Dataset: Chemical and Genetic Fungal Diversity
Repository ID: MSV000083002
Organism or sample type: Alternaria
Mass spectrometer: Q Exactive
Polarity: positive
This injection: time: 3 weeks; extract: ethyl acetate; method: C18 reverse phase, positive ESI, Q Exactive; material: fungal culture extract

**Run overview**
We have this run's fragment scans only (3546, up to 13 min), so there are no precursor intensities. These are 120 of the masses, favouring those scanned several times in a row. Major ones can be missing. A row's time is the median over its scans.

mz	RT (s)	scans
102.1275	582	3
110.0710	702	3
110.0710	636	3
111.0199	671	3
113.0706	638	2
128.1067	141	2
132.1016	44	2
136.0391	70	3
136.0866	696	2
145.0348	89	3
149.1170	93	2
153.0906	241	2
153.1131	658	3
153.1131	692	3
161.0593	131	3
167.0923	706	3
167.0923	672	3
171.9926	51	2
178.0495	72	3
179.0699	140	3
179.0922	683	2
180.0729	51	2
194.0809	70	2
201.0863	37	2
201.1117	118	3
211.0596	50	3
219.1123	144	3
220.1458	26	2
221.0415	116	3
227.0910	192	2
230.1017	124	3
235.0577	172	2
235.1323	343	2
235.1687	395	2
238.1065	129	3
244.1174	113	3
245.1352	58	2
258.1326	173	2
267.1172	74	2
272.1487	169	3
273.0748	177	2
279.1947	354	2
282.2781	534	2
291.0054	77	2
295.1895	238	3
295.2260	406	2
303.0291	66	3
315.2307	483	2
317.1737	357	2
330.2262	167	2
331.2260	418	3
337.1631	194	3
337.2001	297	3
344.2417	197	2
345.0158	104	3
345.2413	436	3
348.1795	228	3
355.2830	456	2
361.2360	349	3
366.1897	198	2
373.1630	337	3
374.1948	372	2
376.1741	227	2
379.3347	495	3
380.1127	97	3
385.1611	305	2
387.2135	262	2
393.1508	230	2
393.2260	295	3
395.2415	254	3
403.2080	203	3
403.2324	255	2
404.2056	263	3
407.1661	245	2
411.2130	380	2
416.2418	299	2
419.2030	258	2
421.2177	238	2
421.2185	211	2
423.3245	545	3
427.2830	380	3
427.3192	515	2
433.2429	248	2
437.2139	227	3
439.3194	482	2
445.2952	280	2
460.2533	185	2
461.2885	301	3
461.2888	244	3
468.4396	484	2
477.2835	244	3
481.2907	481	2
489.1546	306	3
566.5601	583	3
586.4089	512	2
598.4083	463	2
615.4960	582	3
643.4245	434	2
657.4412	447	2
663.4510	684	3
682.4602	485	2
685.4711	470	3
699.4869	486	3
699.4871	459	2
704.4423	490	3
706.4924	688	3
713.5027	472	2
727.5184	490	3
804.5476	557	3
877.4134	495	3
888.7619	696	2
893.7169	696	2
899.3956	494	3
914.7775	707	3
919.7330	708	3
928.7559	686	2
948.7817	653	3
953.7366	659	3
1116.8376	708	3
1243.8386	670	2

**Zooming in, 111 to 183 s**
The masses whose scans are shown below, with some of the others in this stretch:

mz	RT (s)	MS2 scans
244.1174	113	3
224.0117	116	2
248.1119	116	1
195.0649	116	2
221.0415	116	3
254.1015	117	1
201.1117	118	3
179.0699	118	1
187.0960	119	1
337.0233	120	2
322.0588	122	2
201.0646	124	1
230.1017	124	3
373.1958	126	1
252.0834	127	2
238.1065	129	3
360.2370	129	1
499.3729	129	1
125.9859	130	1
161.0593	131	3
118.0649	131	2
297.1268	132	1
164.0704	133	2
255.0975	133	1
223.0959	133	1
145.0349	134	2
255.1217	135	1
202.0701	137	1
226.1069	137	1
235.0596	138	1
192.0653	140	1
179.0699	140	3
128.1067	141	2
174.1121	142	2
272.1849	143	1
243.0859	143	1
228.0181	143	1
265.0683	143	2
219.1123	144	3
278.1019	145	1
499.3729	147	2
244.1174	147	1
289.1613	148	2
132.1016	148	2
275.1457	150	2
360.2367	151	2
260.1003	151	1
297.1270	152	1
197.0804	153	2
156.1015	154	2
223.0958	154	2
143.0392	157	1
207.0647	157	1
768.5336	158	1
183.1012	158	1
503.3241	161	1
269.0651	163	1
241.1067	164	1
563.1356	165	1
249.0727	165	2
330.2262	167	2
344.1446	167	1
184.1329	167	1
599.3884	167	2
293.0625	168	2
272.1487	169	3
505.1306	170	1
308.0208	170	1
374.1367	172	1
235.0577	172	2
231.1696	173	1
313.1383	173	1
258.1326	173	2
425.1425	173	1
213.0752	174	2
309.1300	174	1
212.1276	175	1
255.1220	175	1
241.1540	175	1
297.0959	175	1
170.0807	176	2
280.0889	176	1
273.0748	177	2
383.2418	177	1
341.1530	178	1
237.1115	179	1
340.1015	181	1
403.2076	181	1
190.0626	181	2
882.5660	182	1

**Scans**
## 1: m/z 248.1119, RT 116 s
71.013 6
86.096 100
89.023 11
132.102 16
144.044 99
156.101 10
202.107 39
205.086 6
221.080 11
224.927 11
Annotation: C10H18NO6+; most likely C10H17NO6 as [M+H]+. No structure assigned. (p = 0.95).
Peak assignments:
- 71.013 = C3H3O2+
- 86.096 = C5H12N+
- 89.023 = C3H5O3+
- 132.102 = C6H14NO2+
- 144.044 = C9H6NO+
- 156.101 = C8H14NO2+ loss of C2H4O4
- 202.107 = C9H16NO4+ loss of CH2O2

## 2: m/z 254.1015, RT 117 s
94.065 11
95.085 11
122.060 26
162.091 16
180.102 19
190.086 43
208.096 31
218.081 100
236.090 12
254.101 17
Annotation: Composition C12H16NO5+; not identified further. (p = 1.00).
Peak assignments:
- 94.065 = C6H8N+
- 95.085 = C7H11+
- 122.060 = C7H8NO+
- 162.091 = C10H12NO+ loss of C2H4O4
- 180.102 = C10H14NO2+ loss of C2H2O3
- 190.086 = C11H12NO2+ loss of CH2O2 + H2O
- 208.096 = C11H14NO3+ loss of CH2O2
- 218.081 = C12H12NO3+ loss of 2 H2O
- 254.101 = C12H16NO5+ precursor

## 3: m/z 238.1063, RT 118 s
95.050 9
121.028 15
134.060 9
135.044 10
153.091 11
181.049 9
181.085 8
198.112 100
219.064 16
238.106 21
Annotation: Composition C12H16NO4+; not identified further. (p = 0.98).
Peak assignments:
- 121.028 = C7H5O2+
- 134.060 = C8H8NO+
- 135.044 = C8H7O2+
- 153.091 = C9H13O2+ loss of C3H3NO2
- 181.049 = C9H9O4+ loss of C3H7N
- 181.085 = C10H13O3+ loss of C2H3NO
- 238.106 = C12H16NO4+ precursor

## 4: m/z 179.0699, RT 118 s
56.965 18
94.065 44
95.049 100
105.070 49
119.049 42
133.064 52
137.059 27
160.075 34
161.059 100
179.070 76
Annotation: Composition C10H11O3+; not identified further. (p = 1.00).
Peak assignments:
- 95.049 = C6H7O+ loss of C4H4O2
- 105.070 = C8H9+ loss of C2H2O3
- 119.049 = C8H7O+ loss of C2H4O2
- 133.064 = C9H9O+ loss of CH2O2
- 137.059 = C8H9O2+ loss of C2H2O
- 161.059 = C10H9O2+ loss of H2O
- 179.070 = C10H11O3+ precursor

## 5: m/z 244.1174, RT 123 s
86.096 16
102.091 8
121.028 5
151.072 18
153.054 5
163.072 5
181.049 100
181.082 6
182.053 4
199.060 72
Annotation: C11H18NO5+; most likely C11H14O5 as [M+NH4]+. No structure assigned. (p = 0.96).
Peak assignments:
- 121.028 = C7H5O2+
- 153.054 = C8H9O3+ loss of C3H9NO2
- 181.049 = C9H9O4+
- 199.060 = C9H11O5+ loss of C2H7N

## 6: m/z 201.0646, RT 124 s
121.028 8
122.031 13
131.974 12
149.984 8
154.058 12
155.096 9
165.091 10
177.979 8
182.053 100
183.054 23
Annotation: No annotation.

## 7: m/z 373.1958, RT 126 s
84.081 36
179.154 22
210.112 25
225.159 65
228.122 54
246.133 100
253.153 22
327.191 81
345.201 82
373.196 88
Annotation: C17H29N2O7+; most likely C17H28N2O7 as [M+H]+. No structure assigned. (p = 0.89).
Peak assignments:
- 84.081 = C5H10N+
- 179.154 = C11H19N2+
- 210.112 = C11H16NO3+
- 225.159 = C12H21N2O2+
- 228.122 = C11H18NO4+
- 246.133 = C11H20NO5+
- 253.153 = C13H21N2O3+
- 327.191 = C16H27N2O5+ loss of CH2O2
- 345.201 = C16H29N2O6+ loss of CO
- 373.196 = C17H29N2O7+ precursor

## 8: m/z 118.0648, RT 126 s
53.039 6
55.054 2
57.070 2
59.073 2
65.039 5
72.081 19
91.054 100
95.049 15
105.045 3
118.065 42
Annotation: Composition C8H8N+; not identified further. (p = 1.00).
Peak assignments:
- 53.039 = C4H5+ loss of C4H3N
- 65.039 = C5H5+ loss of C3H3N
- 91.054 = C7H7+ loss of HCN
- 118.065 = C8H8N+ precursor

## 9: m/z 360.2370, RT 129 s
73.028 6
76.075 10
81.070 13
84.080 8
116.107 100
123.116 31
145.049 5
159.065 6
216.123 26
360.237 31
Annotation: C18H34NO6+; most likely C18H33NO6 as [M+H]+. No structure assigned. (p = 0.95).
Peak assignments:
- 73.028 = C3H5O2+
- 76.075 = C3H10NO+
- 81.070 = C6H9+
- 84.080 = C5H10N+
- 116.107 = C6H14NO+
- 123.116 = C9H15+
- 145.049 = C6H9O4+
- 159.065 = C7H11O4+
- 216.123 = C10H18NO4+
- 360.237 = C18H34NO6+ precursor

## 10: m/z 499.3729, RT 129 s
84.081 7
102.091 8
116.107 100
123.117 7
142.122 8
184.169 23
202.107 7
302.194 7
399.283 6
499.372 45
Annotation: C27H51N2O6+; most likely C27H50N2O6 as [M+H]+. No structure assigned. (p = 0.94).
Peak assignments:
- 84.081 = C5H10N+
- 102.091 = C5H12NO+
- 116.107 = C6H14NO+
- 123.117 = C9H15+
- 142.122 = C8H16NO+
- 184.169 = C11H22NO+
- 202.107 = C9H16NO4+
- 399.283 = C21H39N2O5+
- 499.372 = C27H51N2O6+ precursor

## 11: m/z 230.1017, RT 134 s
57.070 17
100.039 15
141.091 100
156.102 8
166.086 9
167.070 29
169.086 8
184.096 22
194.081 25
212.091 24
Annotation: C10H16NO5+; most likely C10H15NO5 as [M+H]+. No structure assigned. (p = 0.80).
Peak assignments:
- 57.070 = C4H9+
- 100.039 = C4H6NO2+
- 141.091 = C8H13O2+ loss of C2H3NO3
- 156.102 = C8H14NO2+ loss of C2H2O3
- 166.086 = C9H12NO2+ loss of CH2O2 + H2O
- 167.070 = C9H11O3+ loss of CH5NO2
- 169.086 = C9H13O3+ loss of CH3NO2
- 184.096 = C9H14NO3+ loss of CH2O2
- 194.081 = C10H12NO3+ loss of 2 H2O
- 212.091 = C10H14NO4+ loss of H2O

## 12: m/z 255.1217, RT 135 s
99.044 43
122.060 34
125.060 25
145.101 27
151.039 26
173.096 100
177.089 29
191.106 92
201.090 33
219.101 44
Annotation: C13H19O5+; most likely C13H18O5 as [M+H]+. No structure assigned. (p = 0.92).
Peak assignments:
- 99.044 = C5H7O2+
- 125.060 = C7H9O2+
- 145.101 = C11H13+
- 151.039 = C8H7O3+
- 173.096 = C12H13O+
- 191.106 = C12H15O2+ loss of CH2O2 + H2O
- 201.090 = C13H13O2+ loss of 3 H2O
- 219.101 = C13H15O3+ loss of 2 H2O

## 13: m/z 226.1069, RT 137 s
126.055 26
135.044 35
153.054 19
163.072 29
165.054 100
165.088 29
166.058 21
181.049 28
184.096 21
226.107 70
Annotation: Composition C11H16NO4+; not identified further. (p = 0.99).
Peak assignments:
- 126.055 = C6H8NO2+
- 135.044 = C8H7O2+ loss of C3H9NO2
- 153.054 = C8H9O3+ loss of C3H7NO
- 165.054 = C9H9O3+ loss of C2H7NO
- 181.049 = C9H9O4+ loss of C2H7N
- 184.096 = C9H14NO3+ loss of C2H2O
- 226.107 = C11H16NO4+ precursor

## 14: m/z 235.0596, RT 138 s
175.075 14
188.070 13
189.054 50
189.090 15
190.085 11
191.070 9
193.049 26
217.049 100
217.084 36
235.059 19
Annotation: C12H11O5+; most likely C12H10O5 as [M+H]+. No structure assigned. (p = 0.91).
Peak assignments:
- 189.054 = C11H9O3+ loss of CH2O2
- 191.070 = C11H11O3+ loss of CO2
- 193.049 = C10H9O4+ loss of C2H2O
- 217.049 = C12H9O4+ loss of H2O
- 235.059 = C12H11O5+ precursor
Ranked candidates for C12H10O5 [M+H]+:
- Cc1cc(=O)c2c(CC(=O)O)cc(O)cc2o1 12%
- Anhydrobrazilic Acid, COc1ccc2c(=O)c(CC(=O)O)coc2c1 8%
- 6-acetyl-5,7-dihydroxy-2-methylchromen-4-one, CC(=O)c1c(O)cc2oc(C)cc(=O)c2c1O 4%
- none of these 76%

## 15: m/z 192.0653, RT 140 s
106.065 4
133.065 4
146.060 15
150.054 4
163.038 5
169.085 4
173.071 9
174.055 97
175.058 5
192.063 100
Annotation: Composition C10H10NO3+; not identified further. (p = 1.00).
Peak assignments:
- 106.065 = C7H8N+ loss of C3H2O3
- 146.060 = C9H8NO+ loss of CH2O2
- 163.038 = C9H7O3+ loss of CH3N
- 174.055 = C10H8NO2+ loss of H2O
- 192.063 = C10H10NO3+ precursor

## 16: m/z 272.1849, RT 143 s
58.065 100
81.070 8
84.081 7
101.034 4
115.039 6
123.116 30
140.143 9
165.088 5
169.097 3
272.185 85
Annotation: C14H26NO4+; most likely C14H25NO4 as [M+H]+. No structure assigned. (p = 0.97).
Peak assignments:
- 58.065 = C3H8N+
- 81.070 = C6H9+
- 84.081 = C5H10N+
- 115.039 = C5H7O3+
- 123.116 = C9H15+
- 140.143 = C9H18N+
- 272.185 = C14H26NO4+ precursor
Ranked candidates for C14H25NO4 [M+H]+:
- COC(=O)CCC(=O)OC1CC(C)(C)NC(C)(C)C1 25%
- CC1(C)CC(OC(=O)CCCC(=O)O)CC(C)(C)N1 23%
- CC(CC(=O)OC1CC(C)(C)NC(C)(C)C1)C(=O)O 4%
- none of these 48%

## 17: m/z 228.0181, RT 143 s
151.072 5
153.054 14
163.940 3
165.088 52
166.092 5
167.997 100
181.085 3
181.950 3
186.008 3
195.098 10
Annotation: Neutral losses: C2H4O2 to 167.997. Low-mass fragments fit 153.054 C8H9O3+.

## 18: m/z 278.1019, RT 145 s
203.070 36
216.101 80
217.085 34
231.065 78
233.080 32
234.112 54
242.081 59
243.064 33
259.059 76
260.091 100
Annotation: Composition C14H16NO5+; not identified further. (p = 0.99).
Peak assignments:
- 203.070 = C12H11O3+ loss of C2H5NO2
- 216.101 = C13H14NO2+ loss of CH2O3
- 217.085 = C13H13O3+ loss of CH3NO2
- 231.065 = C13H11O4+ loss of CH5NO
- 233.080 = C13H13O4+ loss of CH3NO
- 234.112 = C13H16NO3+ loss of CO2
- 242.081 = C14H12NO3+ loss of 2 H2O
- 243.064 = C14H11O4+ loss of H2O + NH3
- 260.091 = C14H14NO4+ loss of H2O

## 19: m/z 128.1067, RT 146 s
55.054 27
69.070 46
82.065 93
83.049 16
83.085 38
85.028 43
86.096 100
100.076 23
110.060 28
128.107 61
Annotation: Composition C7H14NO+; not identified further. (p = 1.00).
Peak assignments:
- 55.054 = C4H7+ loss of C3H7NO
- 69.070 = C5H9+ loss of C2H5NO
- 82.065 = C5H8N+ loss of C2H6O
- 83.049 = C5H7O+ loss of C2H7N
- 83.085 = C6H11+ loss of CH3NO
- 86.096 = C5H12N+ loss of C2H2O
- 100.076 = C5H10NO+ loss of C2H4
- 128.107 = C7H14NO+ precursor
Ranked candidates:
- 3-Amino-5-methylhexanoic acid, CC(C)CC(N)CC(=O)O as [M+H-H2O]+ 24%
- 4-butylazetidin-2-one, CCCCC1CC(=O)N1 as [M+H]+ 5%
- 3-Amino-4-methylhexanoic acid, CCC(C)C(N)CC(=O)O as [M+H-H2O]+ 4%
- 4-(2-methylpropyl)azetidin-2-one, CC(C)CC1CC(=O)N1 as [M+H]+ 3%
- none of these 64%

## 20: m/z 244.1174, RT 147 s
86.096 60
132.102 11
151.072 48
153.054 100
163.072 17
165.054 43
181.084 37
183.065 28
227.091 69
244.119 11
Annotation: Composition C11H18NO5+; not identified further. (p = 1.00).
Peak assignments:
- 153.054 = C8H9O3+ loss of C3H9NO2
- 165.054 = C9H9O3+
- 181.084 = C10H13O3+ loss of CH5NO2
- 183.065 = C9H11O4+ loss of C2H7NO
- 227.091 = C11H15O5+ loss of NH3
- 244.119 = C11H18NO5+ precursor

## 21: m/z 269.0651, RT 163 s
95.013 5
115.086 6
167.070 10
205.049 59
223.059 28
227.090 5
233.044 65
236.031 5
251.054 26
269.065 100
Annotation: C12H13O7+; most likely C12H12O7 as [M+H]+. No structure assigned. (p = 0.81).
Peak assignments:
- 95.013 = C5H3O2+
- 167.070 = C9H11O3+
- 205.049 = C11H9O4+ loss of CH2O2 + H2O
- 223.059 = C11H11O5+ loss of CH2O2
- 233.044 = C12H9O5+ loss of 2 H2O
- 251.054 = C12H11O6+ loss of H2O
- 269.065 = C12H13O7+ precursor

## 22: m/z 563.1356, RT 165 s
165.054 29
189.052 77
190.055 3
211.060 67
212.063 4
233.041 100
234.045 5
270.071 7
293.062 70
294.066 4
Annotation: Composition C24H28NaO14+; not identified further. (p = 0.98).
Peak assignments:
- 165.054 = C9H9O3+
- 189.052 = C9H10NaO3+
- 211.060 = C10H11O5+
- 233.041 = C10H10NaO5+
- 293.062 = C12H14NaO7+

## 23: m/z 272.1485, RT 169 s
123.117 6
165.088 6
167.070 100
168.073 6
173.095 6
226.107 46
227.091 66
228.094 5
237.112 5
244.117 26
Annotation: Best ion formula, uncertain: C13H22NO5+. (p = 0.51).
Peak assignments:
- 123.117 = C9H15+
- 167.070 = C9H11O3+
- 173.095 = C12H13O+
- 226.107 = C11H16NO4+ loss of C2H6O
- 227.091 = C11H15O5+ loss of C2H7N
- 237.112 = C13H17O4+ loss of H2O + NH3
- 244.117 = C11H18NO5+ loss of C2H4

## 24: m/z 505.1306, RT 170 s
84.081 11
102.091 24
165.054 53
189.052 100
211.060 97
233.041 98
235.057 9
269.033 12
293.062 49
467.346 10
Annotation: Low-mass fragments fit 102.091 C5H12NO+, 84.081 C5H10N+.

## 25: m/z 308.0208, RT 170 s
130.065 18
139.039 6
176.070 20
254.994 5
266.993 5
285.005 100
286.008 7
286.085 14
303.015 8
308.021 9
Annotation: Low-mass fragments fit 139.039 C7H7O3+, 130.065 C9H8N+.

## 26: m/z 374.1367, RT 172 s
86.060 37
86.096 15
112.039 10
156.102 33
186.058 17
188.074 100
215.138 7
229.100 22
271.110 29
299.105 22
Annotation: C15H24N3O6S+; most likely C15H23N3O6S as [M+H]+. No structure assigned. (p = 0.83). Likely class: Carboxylic acids and derivatives.
Peak assignments:
- 86.060 = C4H8NO+
- 86.096 = C5H12N+
- 112.039 = C5H6NO2+
- 156.102 = C8H14NO2+
- 186.058 = C8H12NO2S+
- 188.074 = C8H14NO2S+
- 215.138 = C10H19N2O3+
- 229.100 = C10H17N2O2S+
- 271.110 = C12H19N2O3S+
- 299.105 = C13H19N2O4S+ loss of C2H5NO2

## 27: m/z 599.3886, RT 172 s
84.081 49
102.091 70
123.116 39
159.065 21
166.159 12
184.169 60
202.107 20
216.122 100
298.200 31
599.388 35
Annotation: Best ion formula, uncertain: C31H55N2O9+. (p = 0.67).
Peak assignments:
- 84.081 = C5H10N+
- 102.091 = C5H12NO+
- 123.116 = C9H15+
- 159.065 = C7H11O4+
- 166.159 = C11H20N+
- 184.169 = C11H22NO+
- 202.107 = C9H16NO4+
- 216.122 = C10H18NO4+
- 298.200 = C16H28NO4+
- 599.388 = C31H55N2O9+ precursor

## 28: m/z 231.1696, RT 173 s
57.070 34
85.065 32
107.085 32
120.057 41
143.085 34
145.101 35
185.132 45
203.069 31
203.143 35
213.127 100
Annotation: Best ion formula, uncertain: C11H23N2O3+. This scan alone may not settle the call. (p = 0.82).
Peak assignments:
- 57.070 = C4H9+
- 85.065 = C5H9O+
- 107.085 = C8H11+
- 120.057 = C8H8O+•

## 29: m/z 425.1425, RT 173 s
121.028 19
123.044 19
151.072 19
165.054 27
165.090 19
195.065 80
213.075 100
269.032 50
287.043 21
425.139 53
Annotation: Possibly a dimer of the ion at 213.075. Low-mass fragments fit 123.044 C7H7O2+.

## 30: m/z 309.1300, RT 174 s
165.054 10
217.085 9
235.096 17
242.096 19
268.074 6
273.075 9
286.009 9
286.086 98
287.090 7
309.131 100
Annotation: Best ion formula, uncertain: C14H22NaO6+. Another ion of the same compound would help confirm this.

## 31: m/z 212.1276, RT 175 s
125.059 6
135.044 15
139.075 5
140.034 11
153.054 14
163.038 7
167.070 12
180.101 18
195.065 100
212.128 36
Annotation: C11H18NO3+; most likely C11H17NO3 as [M+H]+. No structure assigned.

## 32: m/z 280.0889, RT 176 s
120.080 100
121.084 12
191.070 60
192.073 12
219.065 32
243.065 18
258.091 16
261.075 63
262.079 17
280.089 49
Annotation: Not annotated.

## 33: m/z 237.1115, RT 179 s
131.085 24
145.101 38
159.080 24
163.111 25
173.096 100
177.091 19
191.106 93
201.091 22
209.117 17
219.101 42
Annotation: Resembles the [M+H]+ spectrum of a known compound (CC(C(=O)O)=C1CCC2(C)CCC(=O)C(C)C2C1=O, m/z 265.1434); the precursor differs by -C2H4. Formula C13H16O4, [M+H]+. The scaffold is a hypothesis.
Peak assignments:
- 131.085 = C10H11+
- 145.101 = C11H13+ loss of C2H4O4
- 159.080 = C11H11O+ loss of C2H6O3
- 163.111 = C11H15O+ loss of C2H2O3
- 173.096 = C12H13O+ loss of CH2O2 + H2O
- 177.091 = C11H13O2+ loss of C2H4O2
- 191.106 = C12H15O2+ loss of CH2O2
- 201.091 = C13H13O2+ loss of 2 H2O
- 209.117 = C12H17O3+ loss of CO
- 219.101 = C13H15O3+ loss of H2O

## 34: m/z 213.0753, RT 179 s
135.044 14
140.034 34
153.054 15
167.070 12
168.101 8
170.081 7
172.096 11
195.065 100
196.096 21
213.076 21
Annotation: C10H13O5+; most likely C10H12O5 as [M+H]+. No structure assigned. (p = 0.93).
Peak assignments:
- 135.044 = C8H7O2+ loss of C2H6O3
- 153.054 = C8H9O3+ loss of C2H4O2
- 167.070 = C9H11O3+ loss of CH2O2
- 195.065 = C10H11O4+ loss of H2O
- 213.076 = C10H13O5+ precursor

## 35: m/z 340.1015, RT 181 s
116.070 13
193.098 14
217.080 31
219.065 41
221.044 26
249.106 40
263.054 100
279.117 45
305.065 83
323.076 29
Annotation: C15H18NO8+; most likely C15H14O8 as [M+NH4]+. No structure assigned. (p = 0.97).
Peak assignments:
- 219.065 = C12H11O4+
- 221.044 = C11H9O5+
- 263.054 = C13H11O6+ loss of C2H7NO2
- 305.065 = C15H13O7+ loss of H2O + NH3
- 323.076 = C15H15O8+ loss of NH3

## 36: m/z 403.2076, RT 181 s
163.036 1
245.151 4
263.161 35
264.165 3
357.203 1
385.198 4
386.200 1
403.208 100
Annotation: C21H32NaO6+; most likely C21H32O6 as [M+Na]+. No structure assigned. (p = 0.98).
Peak assignments:
- 245.151 = C14H22NaO2+
- 263.161 = C14H24NaO3+
- 385.198 = C21H30NaO5+ loss of H2O
- 403.208 = C21H32NaO6+ precursor

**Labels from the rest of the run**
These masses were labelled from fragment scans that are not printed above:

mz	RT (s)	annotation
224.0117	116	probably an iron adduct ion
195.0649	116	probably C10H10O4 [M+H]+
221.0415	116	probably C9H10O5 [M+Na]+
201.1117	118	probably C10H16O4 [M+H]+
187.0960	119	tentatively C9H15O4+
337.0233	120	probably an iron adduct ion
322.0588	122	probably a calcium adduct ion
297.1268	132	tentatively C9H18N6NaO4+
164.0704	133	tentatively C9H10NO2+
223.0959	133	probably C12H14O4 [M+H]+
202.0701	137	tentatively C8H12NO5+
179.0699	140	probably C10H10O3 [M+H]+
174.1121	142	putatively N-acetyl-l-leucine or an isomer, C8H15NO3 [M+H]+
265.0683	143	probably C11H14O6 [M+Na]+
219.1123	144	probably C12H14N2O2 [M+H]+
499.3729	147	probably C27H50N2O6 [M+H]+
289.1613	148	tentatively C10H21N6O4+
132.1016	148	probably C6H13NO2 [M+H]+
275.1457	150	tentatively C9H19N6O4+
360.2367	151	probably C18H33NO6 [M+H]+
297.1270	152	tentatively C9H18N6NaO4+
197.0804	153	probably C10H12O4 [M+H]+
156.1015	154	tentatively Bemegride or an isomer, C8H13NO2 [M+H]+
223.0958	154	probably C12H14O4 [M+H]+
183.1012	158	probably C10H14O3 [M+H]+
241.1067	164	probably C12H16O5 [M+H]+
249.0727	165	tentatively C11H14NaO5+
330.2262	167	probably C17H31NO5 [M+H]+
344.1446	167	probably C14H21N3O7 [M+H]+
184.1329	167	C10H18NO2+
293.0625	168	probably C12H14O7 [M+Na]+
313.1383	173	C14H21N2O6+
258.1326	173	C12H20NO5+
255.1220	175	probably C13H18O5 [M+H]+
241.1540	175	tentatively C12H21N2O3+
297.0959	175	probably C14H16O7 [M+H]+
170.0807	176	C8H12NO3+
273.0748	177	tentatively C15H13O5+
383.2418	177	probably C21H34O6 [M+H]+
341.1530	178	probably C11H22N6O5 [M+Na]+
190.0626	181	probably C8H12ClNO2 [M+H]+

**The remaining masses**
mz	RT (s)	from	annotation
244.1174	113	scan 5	probably C11H14O5 [M+NH4]+
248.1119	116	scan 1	probably C10H17NO6 [M+H]+
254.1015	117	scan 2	C12H16NO5+
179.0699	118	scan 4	C10H11O3+
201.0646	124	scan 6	unknown
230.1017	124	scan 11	probably C10H15NO5 [M+H]+
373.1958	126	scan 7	probably C17H28N2O7 [M+H]+
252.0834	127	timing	probably [M+Na]+ of the molecule that gives 230.1017 (C10H15NO5)
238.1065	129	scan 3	C12H16NO4+
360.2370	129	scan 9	probably C18H33NO6 [M+H]+
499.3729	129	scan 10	probably C27H50N2O6 [M+H]+
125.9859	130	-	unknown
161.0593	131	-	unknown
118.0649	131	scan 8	C8H8N+
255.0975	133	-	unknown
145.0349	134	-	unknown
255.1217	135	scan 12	probably C13H18O5 [M+H]+
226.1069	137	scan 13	C11H16NO4+
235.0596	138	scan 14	probably C12H10O5 [M+H]+
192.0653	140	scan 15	C10H10NO3+
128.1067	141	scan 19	C7H14NO+
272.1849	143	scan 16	probably C14H25NO4 [M+H]+
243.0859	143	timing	probably [M+H]+ of the molecule that gives 265.0683 (C11H14O6)
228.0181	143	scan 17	unknown
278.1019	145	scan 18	C14H16NO5+
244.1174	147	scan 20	C11H18NO5+
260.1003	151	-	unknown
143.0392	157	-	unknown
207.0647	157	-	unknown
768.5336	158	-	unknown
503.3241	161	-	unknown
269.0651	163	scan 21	probably C12H12O7 [M+H]+
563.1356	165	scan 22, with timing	probably [2M+Na]+ of the molecule that gives 293.0625 (C12H14O7)
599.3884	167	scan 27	tentatively C31H55N2O9+
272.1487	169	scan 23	tentatively C13H22NO5+
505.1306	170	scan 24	unknown
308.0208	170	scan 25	unknown
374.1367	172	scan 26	probably C15H23N3O6S [M+H]+
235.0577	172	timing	probably [M+Na]+ of the molecule that gives 213.0752 (C10H12O5)
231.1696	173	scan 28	tentatively C11H23N2O3+
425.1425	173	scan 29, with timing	probably [2M+H]+ of the molecule that gives 213.0752 (C10H12O5)
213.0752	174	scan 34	probably C10H12O5 [M+H]+
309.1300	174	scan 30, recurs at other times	tentatively C14H22NaO6+ (perhaps background, or a peak's tail)
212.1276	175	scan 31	probably C11H17NO3 [M+H]+
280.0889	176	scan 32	unknown
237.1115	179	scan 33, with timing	probably [M+H-H2O]+ of the molecule that gives 255.1220 (C13H18O5)
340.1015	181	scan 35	probably C15H14O8 [M+NH4]+
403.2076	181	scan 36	probably C21H32O6 [M+Na]+
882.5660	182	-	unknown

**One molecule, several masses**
- At 124 s, 2 masses probably come from one molecule, C10H15NO5: 230.1017 [M+H]+ and 252.0834 [M+Na]+.
- At 143 s, 2 masses probably come from one molecule, C11H14O6: 265.0683 [M+Na]+ and 243.0859 [M+H]+.
- At 168 s, 2 masses probably come from one molecule, C12H14O7: 293.0625 [M+Na]+ and 563.1356 [2M+Na]+.
- At 174 s, 3 masses probably come from one molecule, C10H12O5: 213.0752 [M+H]+, 235.0577 [M+Na]+ and 425.1425 [2M+H]+.
- At 175 s, 2 masses probably come from one molecule, C13H18O5: 255.1220 [M+H]+ and 237.1115 [M+H-H2O]+.